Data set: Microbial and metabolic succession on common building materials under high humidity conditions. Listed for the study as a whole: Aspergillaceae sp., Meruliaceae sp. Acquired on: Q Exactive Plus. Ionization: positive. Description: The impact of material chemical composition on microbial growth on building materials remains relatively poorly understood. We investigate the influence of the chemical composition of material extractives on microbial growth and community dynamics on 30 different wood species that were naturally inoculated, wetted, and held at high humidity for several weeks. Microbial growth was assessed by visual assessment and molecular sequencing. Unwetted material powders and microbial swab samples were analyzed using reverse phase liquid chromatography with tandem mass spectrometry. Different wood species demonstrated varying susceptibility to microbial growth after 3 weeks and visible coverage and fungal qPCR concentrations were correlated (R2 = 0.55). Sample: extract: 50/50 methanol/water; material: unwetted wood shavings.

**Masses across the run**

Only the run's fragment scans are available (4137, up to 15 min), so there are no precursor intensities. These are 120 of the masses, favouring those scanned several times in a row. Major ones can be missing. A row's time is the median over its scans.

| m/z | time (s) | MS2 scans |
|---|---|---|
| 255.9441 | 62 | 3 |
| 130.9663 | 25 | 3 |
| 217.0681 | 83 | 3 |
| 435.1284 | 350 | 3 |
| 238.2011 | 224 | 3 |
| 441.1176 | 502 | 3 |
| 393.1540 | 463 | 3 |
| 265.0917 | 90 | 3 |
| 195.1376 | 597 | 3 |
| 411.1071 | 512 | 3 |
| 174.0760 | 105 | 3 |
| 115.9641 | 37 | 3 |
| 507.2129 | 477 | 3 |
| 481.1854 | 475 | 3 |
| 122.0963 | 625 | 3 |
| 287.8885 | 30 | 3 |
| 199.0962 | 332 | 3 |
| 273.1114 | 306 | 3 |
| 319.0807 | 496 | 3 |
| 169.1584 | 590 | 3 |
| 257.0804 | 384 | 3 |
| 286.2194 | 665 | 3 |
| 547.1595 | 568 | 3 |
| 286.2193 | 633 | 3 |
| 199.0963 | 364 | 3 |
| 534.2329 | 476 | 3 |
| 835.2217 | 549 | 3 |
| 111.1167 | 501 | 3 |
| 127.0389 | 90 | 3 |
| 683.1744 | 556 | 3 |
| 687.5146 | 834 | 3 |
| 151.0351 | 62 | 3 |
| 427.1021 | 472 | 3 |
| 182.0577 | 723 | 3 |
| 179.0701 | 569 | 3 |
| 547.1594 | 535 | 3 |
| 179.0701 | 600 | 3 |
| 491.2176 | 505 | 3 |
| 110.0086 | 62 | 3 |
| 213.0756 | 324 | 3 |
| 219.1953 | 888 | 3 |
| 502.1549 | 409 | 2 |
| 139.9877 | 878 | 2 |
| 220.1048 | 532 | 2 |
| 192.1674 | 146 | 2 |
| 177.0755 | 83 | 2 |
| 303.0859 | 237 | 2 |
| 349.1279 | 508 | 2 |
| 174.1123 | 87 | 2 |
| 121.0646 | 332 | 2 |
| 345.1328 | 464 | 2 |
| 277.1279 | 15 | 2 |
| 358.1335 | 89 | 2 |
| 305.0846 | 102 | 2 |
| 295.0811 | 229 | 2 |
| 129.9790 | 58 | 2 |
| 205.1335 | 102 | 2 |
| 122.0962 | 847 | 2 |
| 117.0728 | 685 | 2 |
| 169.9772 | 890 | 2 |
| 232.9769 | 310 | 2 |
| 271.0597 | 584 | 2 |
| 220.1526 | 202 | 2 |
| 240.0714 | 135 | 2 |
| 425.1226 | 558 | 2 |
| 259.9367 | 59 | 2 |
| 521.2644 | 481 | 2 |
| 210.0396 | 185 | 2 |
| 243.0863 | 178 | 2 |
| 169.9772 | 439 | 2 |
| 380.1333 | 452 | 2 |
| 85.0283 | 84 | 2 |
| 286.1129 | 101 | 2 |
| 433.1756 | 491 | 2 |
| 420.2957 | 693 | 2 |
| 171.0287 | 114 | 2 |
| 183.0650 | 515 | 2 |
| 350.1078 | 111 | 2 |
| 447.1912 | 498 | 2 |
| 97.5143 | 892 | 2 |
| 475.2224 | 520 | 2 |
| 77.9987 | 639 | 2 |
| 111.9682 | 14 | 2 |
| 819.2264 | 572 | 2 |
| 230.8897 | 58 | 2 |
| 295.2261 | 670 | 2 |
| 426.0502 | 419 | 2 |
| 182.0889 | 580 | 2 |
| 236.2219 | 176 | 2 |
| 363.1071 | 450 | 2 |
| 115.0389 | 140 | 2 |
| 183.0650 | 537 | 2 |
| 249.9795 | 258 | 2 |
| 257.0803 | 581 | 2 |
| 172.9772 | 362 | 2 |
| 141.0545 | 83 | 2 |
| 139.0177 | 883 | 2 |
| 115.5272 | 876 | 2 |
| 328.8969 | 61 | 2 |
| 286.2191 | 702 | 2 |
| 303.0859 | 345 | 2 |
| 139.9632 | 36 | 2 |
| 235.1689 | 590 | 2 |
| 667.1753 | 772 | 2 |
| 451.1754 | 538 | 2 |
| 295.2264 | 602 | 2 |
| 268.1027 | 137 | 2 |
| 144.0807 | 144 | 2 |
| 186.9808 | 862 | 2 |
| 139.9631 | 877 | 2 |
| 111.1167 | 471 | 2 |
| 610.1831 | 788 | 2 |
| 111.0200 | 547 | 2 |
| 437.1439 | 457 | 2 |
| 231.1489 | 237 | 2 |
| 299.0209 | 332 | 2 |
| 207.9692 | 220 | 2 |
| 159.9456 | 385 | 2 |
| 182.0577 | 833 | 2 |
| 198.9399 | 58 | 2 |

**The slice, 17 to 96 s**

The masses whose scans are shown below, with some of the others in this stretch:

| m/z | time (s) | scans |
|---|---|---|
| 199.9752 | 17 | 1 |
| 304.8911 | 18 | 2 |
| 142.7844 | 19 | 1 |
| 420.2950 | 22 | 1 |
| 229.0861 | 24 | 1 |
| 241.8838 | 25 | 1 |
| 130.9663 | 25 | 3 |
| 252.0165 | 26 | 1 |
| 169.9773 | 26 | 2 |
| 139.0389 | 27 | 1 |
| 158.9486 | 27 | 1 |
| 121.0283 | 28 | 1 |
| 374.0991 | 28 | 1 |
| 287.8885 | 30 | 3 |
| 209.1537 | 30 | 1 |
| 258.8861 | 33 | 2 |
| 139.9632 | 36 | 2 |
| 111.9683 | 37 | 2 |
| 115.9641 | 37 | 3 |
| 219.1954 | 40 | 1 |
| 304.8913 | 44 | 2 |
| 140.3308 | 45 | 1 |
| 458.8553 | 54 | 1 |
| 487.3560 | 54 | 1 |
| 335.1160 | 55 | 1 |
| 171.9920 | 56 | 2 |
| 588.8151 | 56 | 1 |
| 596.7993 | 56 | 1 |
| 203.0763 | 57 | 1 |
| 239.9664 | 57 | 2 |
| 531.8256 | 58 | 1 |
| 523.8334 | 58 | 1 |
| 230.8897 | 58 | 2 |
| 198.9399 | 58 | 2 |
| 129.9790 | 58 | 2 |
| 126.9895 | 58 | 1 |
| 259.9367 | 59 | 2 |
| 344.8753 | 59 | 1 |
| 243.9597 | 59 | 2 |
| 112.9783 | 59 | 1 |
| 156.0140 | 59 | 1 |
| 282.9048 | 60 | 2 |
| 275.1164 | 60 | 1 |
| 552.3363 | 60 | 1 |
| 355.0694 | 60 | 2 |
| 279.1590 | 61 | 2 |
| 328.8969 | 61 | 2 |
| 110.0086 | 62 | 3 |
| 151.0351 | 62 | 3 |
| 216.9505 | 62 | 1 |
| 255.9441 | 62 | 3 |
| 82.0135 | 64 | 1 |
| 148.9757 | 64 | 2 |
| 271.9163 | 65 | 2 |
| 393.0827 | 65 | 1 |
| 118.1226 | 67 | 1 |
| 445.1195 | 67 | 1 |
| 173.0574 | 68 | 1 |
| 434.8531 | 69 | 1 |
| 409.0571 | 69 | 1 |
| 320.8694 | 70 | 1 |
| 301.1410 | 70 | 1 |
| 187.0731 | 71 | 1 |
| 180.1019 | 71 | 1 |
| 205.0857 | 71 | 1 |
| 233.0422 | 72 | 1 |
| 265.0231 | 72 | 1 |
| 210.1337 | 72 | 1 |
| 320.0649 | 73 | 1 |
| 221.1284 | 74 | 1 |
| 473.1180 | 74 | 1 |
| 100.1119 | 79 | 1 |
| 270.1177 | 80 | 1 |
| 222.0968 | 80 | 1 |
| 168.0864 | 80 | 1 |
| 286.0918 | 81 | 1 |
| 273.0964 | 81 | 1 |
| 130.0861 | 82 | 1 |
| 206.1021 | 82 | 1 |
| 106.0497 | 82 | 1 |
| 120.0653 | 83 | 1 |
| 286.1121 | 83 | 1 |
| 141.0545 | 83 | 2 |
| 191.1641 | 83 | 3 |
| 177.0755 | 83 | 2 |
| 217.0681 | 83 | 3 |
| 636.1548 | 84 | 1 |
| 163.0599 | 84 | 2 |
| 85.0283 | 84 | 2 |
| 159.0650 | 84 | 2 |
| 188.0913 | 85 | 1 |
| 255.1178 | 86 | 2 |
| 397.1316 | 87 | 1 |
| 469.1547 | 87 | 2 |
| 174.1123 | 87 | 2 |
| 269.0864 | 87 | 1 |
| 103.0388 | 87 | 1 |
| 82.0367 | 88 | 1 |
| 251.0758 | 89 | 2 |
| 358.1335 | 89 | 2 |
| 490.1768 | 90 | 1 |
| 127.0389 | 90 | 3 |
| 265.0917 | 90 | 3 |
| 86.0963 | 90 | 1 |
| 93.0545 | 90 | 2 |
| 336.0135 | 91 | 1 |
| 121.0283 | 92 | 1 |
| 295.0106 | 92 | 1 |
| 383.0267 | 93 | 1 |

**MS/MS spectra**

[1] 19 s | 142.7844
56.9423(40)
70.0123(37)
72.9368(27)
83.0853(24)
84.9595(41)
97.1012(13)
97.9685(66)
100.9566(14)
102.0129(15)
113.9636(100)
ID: Reads as inorganic or metal-containing ion. (p = 0.80)

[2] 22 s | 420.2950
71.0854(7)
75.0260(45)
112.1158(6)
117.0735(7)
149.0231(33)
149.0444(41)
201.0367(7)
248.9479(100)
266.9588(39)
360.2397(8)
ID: Small ions: 149.0444 C5H9O5+, 71.0854 C5H11+. No formula scored well. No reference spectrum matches.

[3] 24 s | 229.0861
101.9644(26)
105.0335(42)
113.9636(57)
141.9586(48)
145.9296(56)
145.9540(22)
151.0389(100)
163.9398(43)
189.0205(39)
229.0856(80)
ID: Ion formula probably C14H13O3+. Some main peaks are unassigned, so the spectrum may be mixed.

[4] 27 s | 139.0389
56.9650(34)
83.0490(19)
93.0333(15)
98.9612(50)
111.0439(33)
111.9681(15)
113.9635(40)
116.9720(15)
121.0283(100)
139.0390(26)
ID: Ion formula probably C7H7O3+. Another ion of the same compound would help confirm this.

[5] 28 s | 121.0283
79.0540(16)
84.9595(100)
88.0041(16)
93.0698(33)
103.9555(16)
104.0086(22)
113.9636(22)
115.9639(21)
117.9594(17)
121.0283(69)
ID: Ion formula probably C7H5O2+. Some main peaks are unassigned, so the spectrum may be mixed.

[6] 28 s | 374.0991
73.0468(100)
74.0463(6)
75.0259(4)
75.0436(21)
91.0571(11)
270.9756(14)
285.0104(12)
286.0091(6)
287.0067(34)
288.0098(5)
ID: Reads as metal adduct ion. (p = 0.53)

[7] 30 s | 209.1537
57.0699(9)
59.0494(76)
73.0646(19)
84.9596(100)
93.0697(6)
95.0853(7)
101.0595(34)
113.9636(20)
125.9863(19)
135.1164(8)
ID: Ion formula C13H21O2+; adduct and structure open. Some main peaks are unassigned, so the spectrum may be mixed.

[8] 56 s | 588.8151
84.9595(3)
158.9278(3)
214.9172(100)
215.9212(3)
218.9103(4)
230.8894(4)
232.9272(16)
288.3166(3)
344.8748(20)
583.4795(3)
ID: Reads as inorganic or metal-containing ion. (p = 0.80)

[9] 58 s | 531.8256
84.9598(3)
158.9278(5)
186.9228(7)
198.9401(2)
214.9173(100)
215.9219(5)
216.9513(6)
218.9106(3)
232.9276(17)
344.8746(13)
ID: Reads as inorganic or metal-containing ion. (p = 0.80)

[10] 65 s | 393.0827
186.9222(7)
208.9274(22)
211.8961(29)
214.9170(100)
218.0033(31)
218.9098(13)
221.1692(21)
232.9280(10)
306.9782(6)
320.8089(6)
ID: Reads as inorganic or metal-containing ion. (p = 0.65)

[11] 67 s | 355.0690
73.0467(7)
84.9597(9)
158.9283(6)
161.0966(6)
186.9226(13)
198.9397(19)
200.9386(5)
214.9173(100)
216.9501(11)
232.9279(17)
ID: Reads as inorganic or metal-containing ion. (p = 0.80)

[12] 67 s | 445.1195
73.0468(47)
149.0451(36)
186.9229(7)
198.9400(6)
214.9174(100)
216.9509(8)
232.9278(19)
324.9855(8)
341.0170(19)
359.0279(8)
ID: Reads as siloxane background ion. (p = 0.95)

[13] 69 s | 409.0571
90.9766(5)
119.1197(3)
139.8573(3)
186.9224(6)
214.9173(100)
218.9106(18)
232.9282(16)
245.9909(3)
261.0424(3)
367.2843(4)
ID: Reads as inorganic or metal-containing ion. (p = 0.65)

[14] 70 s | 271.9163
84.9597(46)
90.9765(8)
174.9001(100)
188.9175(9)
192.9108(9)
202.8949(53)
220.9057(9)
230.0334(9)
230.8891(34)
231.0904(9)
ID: Reads as inorganic or metal-containing ion. (p = 0.80)

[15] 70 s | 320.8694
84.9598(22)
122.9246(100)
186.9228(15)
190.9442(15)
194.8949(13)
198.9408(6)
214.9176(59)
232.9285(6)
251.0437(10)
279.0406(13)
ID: Reads as inorganic or metal-containing ion. (p = 0.80)

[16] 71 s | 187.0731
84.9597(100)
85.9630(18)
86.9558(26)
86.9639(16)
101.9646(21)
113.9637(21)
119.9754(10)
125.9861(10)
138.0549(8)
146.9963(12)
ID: Small ions: 138.0549 C7H8NO2+. No formula scored well. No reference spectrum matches.

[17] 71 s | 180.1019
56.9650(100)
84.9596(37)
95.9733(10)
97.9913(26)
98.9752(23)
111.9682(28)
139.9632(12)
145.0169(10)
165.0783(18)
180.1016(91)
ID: C10H14NO2+; most likely C10H13NO2 as [M+H]+. No structure assigned. Some main peaks are unassigned, so the spectrum may be mixed.

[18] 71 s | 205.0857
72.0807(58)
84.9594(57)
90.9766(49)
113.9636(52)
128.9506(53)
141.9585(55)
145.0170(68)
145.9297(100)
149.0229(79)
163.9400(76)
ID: Ion formula probably C12H13O3+. This scan alone may not settle the call. Some main peaks are unassigned, so the spectrum may be mixed.

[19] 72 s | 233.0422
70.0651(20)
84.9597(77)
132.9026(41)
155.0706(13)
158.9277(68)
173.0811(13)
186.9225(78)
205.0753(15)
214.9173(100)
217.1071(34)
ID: Reads as inorganic or metal-containing ion. (p = 0.80)

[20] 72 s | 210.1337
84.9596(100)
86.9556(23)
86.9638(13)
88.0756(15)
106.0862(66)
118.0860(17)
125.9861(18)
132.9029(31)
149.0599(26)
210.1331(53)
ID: Ion formula probably C8H20NO5+. This spectrum alone may not be enough to confirm it. Some main peaks are unassigned, so the spectrum may be mixed.

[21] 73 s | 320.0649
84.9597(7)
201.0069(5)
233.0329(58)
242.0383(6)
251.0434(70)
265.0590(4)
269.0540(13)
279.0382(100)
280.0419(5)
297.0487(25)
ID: Candidate ion formulas, none certain: C8H20NO8P2+, score 0.18. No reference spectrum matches.

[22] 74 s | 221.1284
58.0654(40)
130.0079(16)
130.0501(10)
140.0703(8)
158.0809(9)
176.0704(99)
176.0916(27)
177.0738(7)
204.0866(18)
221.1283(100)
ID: C12H17N2O2+; most likely C12H16N2O2 as [M+H]+. No structure assigned. (p = 0.82).
Fragment ions:
m/z 221.1283 C12H17N2O2+ precursor
m/z 176.0704 C10H10NO2+ (loss of C2H7N)
m/z 140.0703 C7H10NO2+ (loss of C5H7N)
m/z 58.0654 C3H8N+

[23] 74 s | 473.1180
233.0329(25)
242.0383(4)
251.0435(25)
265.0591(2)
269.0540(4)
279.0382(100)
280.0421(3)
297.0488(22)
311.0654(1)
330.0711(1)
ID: Candidate ion formulas, none certain: C18H27NaO11P+, score 0.34. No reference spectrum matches.

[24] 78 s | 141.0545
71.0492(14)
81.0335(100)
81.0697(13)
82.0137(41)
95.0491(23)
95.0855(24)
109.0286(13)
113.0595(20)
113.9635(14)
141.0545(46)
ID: C7H9O3+; most likely C7H8O3 as [M+H]+. No structure assigned. (p = 0.84).
Fragment ions:
m/z 141.0545 C7H9O3+ precursor
m/z 113.0595 C6H9O2+ (loss of CO)
m/z 109.0286 C6H5O2+ (loss of CH4O)
m/z 95.0491 C6H7O+ (loss of CH2O2)
m/z 81.0335 C5H5O+ (loss of C2H4O2)
m/z 71.0492 C4H7O+ (loss of C3H2O2)

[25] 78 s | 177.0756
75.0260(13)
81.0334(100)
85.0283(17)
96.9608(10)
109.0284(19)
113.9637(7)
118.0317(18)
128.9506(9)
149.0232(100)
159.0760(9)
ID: Ion formula C7H13O5+; adduct and structure open. Another ion of the same compound would help confirm this. (p = 0.97).
Fragment ions:
m/z 109.0284 C6H5O2+
m/z 85.0283 C4H5O2+ (loss of C3H8O3)
m/z 81.0334 C5H5O+

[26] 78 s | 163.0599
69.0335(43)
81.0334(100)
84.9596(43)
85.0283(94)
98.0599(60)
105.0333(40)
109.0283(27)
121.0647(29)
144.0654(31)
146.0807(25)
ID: Ion formula C6H11O5+; adduct and structure open. (p = 1.00).
Fragment ions:
m/z 109.0283 C6H5O2+ (loss of 3 H2O)
m/z 85.0283 C4H5O2+ (loss of C2H6O3)
m/z 81.0334 C5H5O+
m/z 69.0335 C4H5O+ (loss of C2H6O4)

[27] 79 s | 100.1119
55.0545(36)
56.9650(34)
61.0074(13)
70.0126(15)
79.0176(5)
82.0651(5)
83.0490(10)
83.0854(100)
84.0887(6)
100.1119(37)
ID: Ion formula C6H14N+; adduct and structure open. (p = 0.99).
Fragment ions:
m/z 100.1119 C6H14N+ precursor
m/z 83.0854 C6H11+ (loss of NH3)
m/z 55.0545 C4H7+ (loss of C2H7N)

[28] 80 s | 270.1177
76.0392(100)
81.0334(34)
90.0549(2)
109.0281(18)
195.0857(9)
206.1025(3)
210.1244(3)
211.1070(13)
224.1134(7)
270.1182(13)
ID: Level 4: C9H20NO8+.
Fragment ions:
m/z 270.1182 C9H20NO8+ precursor
m/z 224.1134 C8H18NO6+ (loss of CH2O2)
m/z 195.0857 C7H15O6+ (loss of C2H5NO2)
m/z 109.0281 C6H5O2+
m/z 81.0334 C5H5O+
m/z 76.0392 C2H6NO2+

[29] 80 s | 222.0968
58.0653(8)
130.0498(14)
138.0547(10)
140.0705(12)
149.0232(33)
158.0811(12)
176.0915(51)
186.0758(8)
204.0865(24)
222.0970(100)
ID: C8H16NO6+; most likely C8H15NO6 as [M+H]+. No structure assigned. (p = 0.98).
Fragment ions:
m/z 222.0970 C8H16NO6+ precursor
m/z 204.0865 C8H14NO5+ (loss of H2O)
m/z 186.0758 C8H12NO4+ (loss of 2 H2O)
m/z 176.0915 C7H14NO4+ (loss of CH2O2)
m/z 158.0811 C7H12NO3+ (loss of CH2O2 + H2O)
m/z 140.0705 C7H10NO2+
m/z 138.0547 C7H8NO2+
m/z 130.0498 C5H8NO3+ (loss of C3H8O3)
m/z 58.0653 C3H8N+
Ranked candidates for C8H15NO6 [M+H]+:
18% O=C(O)C1CC(O)C(O)C(C(O)CO)N1
3% CC(NC(CCC(=O)O)C(=O)O)C(O)O (in silico)
79% not listed

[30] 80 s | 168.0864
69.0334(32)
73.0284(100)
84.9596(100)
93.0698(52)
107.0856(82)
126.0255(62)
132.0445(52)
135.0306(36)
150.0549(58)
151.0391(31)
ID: Ion formula probably C5H14NO5+. Some main peaks are unassigned, so the spectrum may be mixed.

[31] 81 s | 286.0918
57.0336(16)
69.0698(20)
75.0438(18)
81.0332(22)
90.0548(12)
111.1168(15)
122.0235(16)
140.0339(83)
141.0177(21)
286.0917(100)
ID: Ion formula probably C12H16NO7+. (p = 0.90).
Fragment ions:
m/z 286.0917 C12H16NO7+ precursor
m/z 141.0177 C6H5O4+
m/z 140.0339 C6H6NO3+
m/z 122.0235 C6H4NO2+
m/z 90.0548 C3H8NO2+
m/z 81.0332 C5H5O+
m/z 75.0438 C3H7O2+
m/z 69.0698 C5H9+
m/z 57.0336 C3H5O+

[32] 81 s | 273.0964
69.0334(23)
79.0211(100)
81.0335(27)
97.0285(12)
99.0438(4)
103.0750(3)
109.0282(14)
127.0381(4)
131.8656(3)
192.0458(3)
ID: Ion formula probably C12H17O7+. Another ion of the same compound would help confirm this. Some main peaks are unassigned, so the spectrum may be mixed.

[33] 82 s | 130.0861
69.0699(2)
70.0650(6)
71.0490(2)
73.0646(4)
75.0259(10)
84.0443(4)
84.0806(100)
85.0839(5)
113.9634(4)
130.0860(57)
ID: C6H12NO2+; most likely C6H11NO2 as [M+H]+. No structure assigned. (p = 0.97).
Fragment ions:
m/z 130.0860 C6H12NO2+ precursor
m/z 84.0806 C5H10N+ (loss of CH2O2)
m/z 70.0650 C4H8N+ (loss of C2H4O2)

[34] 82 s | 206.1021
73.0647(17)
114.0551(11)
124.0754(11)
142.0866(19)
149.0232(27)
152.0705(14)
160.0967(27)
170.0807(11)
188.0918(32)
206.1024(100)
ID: C8H16NO5+; most likely C8H15NO5 as [M+H]+. No structure assigned. (p = 0.92).
Fragment ions:
m/z 206.1024 C8H16NO5+ precursor
m/z 188.0918 C8H14NO4+ (loss of H2O)
m/z 170.0807 C8H12NO3+ (loss of 2 H2O)
m/z 160.0967 C7H14NO3+ (loss of CH2O2)
m/z 152.0705 C8H10NO2+ (loss of 3 H2O)
m/z 142.0866 C7H12NO2+ (loss of CH2O2 + H2O)
m/z 124.0754 C7H10NO+
m/z 114.0551 C5H8NO2+ (loss of C3H8O3)
m/z 73.0647 C4H9O+

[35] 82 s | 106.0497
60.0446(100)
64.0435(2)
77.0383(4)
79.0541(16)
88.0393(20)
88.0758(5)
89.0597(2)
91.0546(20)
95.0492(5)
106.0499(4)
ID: [M+H]+ of C3H7NO3, probably SERINE, NC(CO)C(=O)O. (p = 0.87).
Fragment ions:
m/z 106.0499 C3H8NO3+ precursor
m/z 88.0393 C3H6NO2+ (loss of H2O)
m/z 60.0446 C2H6NO+ (loss of CH2O2)
Ranked candidates for C3H7NO3 [M+H]+:
87% SERINE, NC(CO)C(=O)O
13% not listed

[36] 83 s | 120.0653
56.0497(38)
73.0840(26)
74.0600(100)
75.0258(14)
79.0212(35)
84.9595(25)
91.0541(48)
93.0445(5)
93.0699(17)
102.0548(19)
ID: [M+H]+ of C4H9NO3, probably threonine, CC(O)C(N)C(=O)O. Some main peaks are unassigned, so the spectrum may be mixed.

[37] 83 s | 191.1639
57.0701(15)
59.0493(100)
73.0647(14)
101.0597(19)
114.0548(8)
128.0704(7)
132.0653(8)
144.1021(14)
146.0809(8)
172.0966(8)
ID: C10H23O3+; most likely C10H22O3 as [M+H]+. No structure assigned. This scan alone may not settle the call. (p = 0.78).
Fragment ions:
m/z 101.0597 C5H9O2+
m/z 73.0647 C4H9O+
m/z 59.0493 C3H7O+
m/z 57.0701 C4H9+

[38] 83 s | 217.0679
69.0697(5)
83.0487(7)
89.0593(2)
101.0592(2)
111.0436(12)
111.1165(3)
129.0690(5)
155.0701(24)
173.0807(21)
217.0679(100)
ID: Ion formula C7H14NaO6+; adduct and structure open. Another ion of the same compound would help confirm this.

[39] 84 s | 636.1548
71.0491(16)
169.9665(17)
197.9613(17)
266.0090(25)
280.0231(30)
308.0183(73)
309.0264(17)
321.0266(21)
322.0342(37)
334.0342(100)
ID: Ion formula probably C28H30NO16+. (p = 0.51).
Fragment ions:
m/z 71.0491 C4H7O+

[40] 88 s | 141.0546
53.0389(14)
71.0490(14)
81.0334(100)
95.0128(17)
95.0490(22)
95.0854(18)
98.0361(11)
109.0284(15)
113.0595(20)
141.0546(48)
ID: C7H9O3+; most likely C7H8O3 as [M+H]+. No structure assigned. (p = 0.84).
Fragment ions:
m/z 141.0546 C7H9O3+ precursor
m/z 113.0595 C6H9O2+ (loss of CO)
m/z 109.0284 C6H5O2+ (loss of CH4O)
m/z 95.0490 C6H7O+ (loss of CH2O2)
m/z 95.0128 C5H3O2+ (loss of C2H6O)
m/z 81.0334 C5H5O+ (loss of C2H4O2)
m/z 71.0490 C4H7O+ (loss of C3H2O2)
m/z 53.0389 C4H5+ (loss of C3H4O3)

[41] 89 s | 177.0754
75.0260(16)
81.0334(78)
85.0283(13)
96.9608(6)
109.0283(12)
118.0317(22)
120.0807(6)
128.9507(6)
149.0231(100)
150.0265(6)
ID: Ion formula C7H13O5+; adduct and structure open. Another ion of the same compound would help confirm this. Some main peaks are unassigned, so the spectrum may be mixed.

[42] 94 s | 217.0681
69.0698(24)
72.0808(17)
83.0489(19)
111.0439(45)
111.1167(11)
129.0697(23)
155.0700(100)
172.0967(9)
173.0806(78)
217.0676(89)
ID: Ion formula C7H14NaO6+; adduct and structure open. Another ion of the same compound would help confirm this.

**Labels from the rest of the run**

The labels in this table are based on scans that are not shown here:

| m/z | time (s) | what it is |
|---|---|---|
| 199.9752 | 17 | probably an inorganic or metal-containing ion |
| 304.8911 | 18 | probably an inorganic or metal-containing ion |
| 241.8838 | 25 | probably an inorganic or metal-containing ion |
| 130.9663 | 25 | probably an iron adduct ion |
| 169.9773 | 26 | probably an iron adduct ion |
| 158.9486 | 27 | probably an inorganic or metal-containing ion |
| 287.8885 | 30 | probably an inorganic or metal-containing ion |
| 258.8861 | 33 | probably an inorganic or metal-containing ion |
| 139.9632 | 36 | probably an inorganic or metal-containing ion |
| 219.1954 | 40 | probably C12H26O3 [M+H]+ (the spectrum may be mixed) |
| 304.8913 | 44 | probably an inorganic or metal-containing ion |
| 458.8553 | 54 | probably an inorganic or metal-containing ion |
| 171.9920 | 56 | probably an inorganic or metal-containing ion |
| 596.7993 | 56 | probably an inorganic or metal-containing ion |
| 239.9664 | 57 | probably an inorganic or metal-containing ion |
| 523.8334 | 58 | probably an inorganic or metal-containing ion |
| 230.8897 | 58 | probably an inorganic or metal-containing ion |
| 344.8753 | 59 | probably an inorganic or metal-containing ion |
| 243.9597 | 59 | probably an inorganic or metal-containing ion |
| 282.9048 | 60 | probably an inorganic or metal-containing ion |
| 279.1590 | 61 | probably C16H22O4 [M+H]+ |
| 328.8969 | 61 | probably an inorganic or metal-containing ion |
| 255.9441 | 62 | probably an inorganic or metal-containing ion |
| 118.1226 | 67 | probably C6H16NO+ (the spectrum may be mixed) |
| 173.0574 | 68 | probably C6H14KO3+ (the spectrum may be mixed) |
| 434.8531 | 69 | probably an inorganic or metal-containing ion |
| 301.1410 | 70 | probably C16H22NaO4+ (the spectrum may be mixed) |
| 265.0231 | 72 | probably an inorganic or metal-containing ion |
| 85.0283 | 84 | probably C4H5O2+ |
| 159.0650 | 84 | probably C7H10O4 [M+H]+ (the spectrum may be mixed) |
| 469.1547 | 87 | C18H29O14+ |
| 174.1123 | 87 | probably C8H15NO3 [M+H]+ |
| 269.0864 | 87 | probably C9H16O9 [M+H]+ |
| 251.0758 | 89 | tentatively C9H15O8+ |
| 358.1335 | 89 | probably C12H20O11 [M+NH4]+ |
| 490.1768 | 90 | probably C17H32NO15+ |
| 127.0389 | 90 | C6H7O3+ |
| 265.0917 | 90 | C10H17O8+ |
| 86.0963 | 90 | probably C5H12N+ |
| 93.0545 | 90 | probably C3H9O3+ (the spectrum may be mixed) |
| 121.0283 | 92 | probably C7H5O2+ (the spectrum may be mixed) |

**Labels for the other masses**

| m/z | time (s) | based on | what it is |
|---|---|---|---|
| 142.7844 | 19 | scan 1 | probably an inorganic or metal-containing ion |
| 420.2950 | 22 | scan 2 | unassigned |
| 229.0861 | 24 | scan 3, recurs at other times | tentatively C14H13O3+ (the spectrum may be mixed) (perhaps background, or a peak's tail) |
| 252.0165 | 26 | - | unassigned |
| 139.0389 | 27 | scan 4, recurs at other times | tentatively C7H7O3+ (perhaps background, or a peak's tail) |
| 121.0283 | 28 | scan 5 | tentatively C7H5O2+ (the spectrum may be mixed) |
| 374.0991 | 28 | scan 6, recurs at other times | probably a metal adduct ion (perhaps background, or a peak's tail) |
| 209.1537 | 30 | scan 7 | probably C13H21O2+ (the spectrum may be mixed) |
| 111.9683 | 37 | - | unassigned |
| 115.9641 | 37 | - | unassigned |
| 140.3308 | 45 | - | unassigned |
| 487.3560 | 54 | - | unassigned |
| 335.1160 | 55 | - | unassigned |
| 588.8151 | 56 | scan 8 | probably an inorganic or metal-containing ion |
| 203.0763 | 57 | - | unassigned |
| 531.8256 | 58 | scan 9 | probably an inorganic or metal-containing ion |
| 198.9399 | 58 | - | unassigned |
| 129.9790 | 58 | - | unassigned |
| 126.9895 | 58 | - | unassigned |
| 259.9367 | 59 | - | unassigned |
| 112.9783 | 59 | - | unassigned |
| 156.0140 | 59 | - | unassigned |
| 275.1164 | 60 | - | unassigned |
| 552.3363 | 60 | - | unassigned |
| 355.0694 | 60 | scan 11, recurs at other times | probably an inorganic or metal-containing ion (perhaps background, or a peak's tail) |
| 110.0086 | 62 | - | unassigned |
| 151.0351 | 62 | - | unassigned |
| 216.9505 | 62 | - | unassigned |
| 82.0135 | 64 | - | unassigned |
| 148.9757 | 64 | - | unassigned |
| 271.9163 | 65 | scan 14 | probably an inorganic or metal-containing ion |
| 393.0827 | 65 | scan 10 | probably an inorganic or metal-containing ion |
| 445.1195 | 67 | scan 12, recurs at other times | probably a siloxane background ion (perhaps background, or a peak's tail) |
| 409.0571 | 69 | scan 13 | probably an inorganic or metal-containing ion |
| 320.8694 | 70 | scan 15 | probably an inorganic or metal-containing ion |
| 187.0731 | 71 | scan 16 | unassigned |
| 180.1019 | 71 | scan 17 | probably C10H13NO2 [M+H]+ (the spectrum may be mixed) |
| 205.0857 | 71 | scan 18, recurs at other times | tentatively C12H13O3+ (the spectrum may be mixed) (perhaps background, or a peak's tail) |
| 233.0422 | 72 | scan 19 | probably an inorganic or metal-containing ion |
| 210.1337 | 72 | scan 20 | tentatively C8H20NO5+ (the spectrum may be mixed) |
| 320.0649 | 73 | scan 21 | unassigned |
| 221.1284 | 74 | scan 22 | probably C12H16N2O2 [M+H]+ |
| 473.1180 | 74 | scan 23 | unassigned |
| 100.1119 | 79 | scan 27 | C6H14N+ |
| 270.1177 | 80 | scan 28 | C9H20NO8+ |
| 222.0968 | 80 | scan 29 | probably C8H15NO6 [M+H]+ |
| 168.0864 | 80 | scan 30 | tentatively C5H14NO5+ (the spectrum may be mixed) |
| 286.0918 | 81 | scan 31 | tentatively C12H16NO7+ |
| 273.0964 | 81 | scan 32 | tentatively C12H17O7+ (the spectrum may be mixed) |
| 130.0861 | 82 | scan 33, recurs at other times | probably C6H11NO2 [M+H]+ (perhaps background, or a peak's tail) |
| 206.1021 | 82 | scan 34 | probably C8H15NO5 [M+H]+ |
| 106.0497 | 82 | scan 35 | likely SERINE, C3H7NO3 [M+H]+ |
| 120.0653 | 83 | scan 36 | likely threonine, C4H9NO3 [M+H]+ (the spectrum may be mixed) |
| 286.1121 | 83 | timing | probably [M+NH4]+ of the molecule that gives 269.0864 (C9H16O9) |
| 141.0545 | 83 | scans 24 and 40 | probably C7H8O3 [M+H]+ |
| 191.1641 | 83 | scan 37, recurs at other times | probably C10H22O3 [M+H]+ (perhaps background, or a peak's tail) |
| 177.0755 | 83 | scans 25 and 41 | probably C7H13O5+ |
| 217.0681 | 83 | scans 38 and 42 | probably C7H14NaO6+ |
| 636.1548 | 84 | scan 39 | tentatively C28H30NO16+ |
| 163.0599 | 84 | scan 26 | C6H11O5+ |
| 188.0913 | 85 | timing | probably [M+H-H2O]+ of the molecule that gives 206.1021 (C8H15NO5) |
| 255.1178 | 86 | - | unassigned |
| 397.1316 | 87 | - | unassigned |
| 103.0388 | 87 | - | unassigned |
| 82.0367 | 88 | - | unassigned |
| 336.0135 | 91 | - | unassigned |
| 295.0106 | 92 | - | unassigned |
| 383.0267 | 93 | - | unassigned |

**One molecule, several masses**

- At 82 s, 2 masses probably come from one molecule, C8H15NO5: 206.1021 [M+H]+ and 188.0913 [M+H-H2O]+.
- At 87 s, 2 masses probably come from one molecule, C9H16O9: 269.0864 [M+H]+ and 286.1121 [M+NH4]+.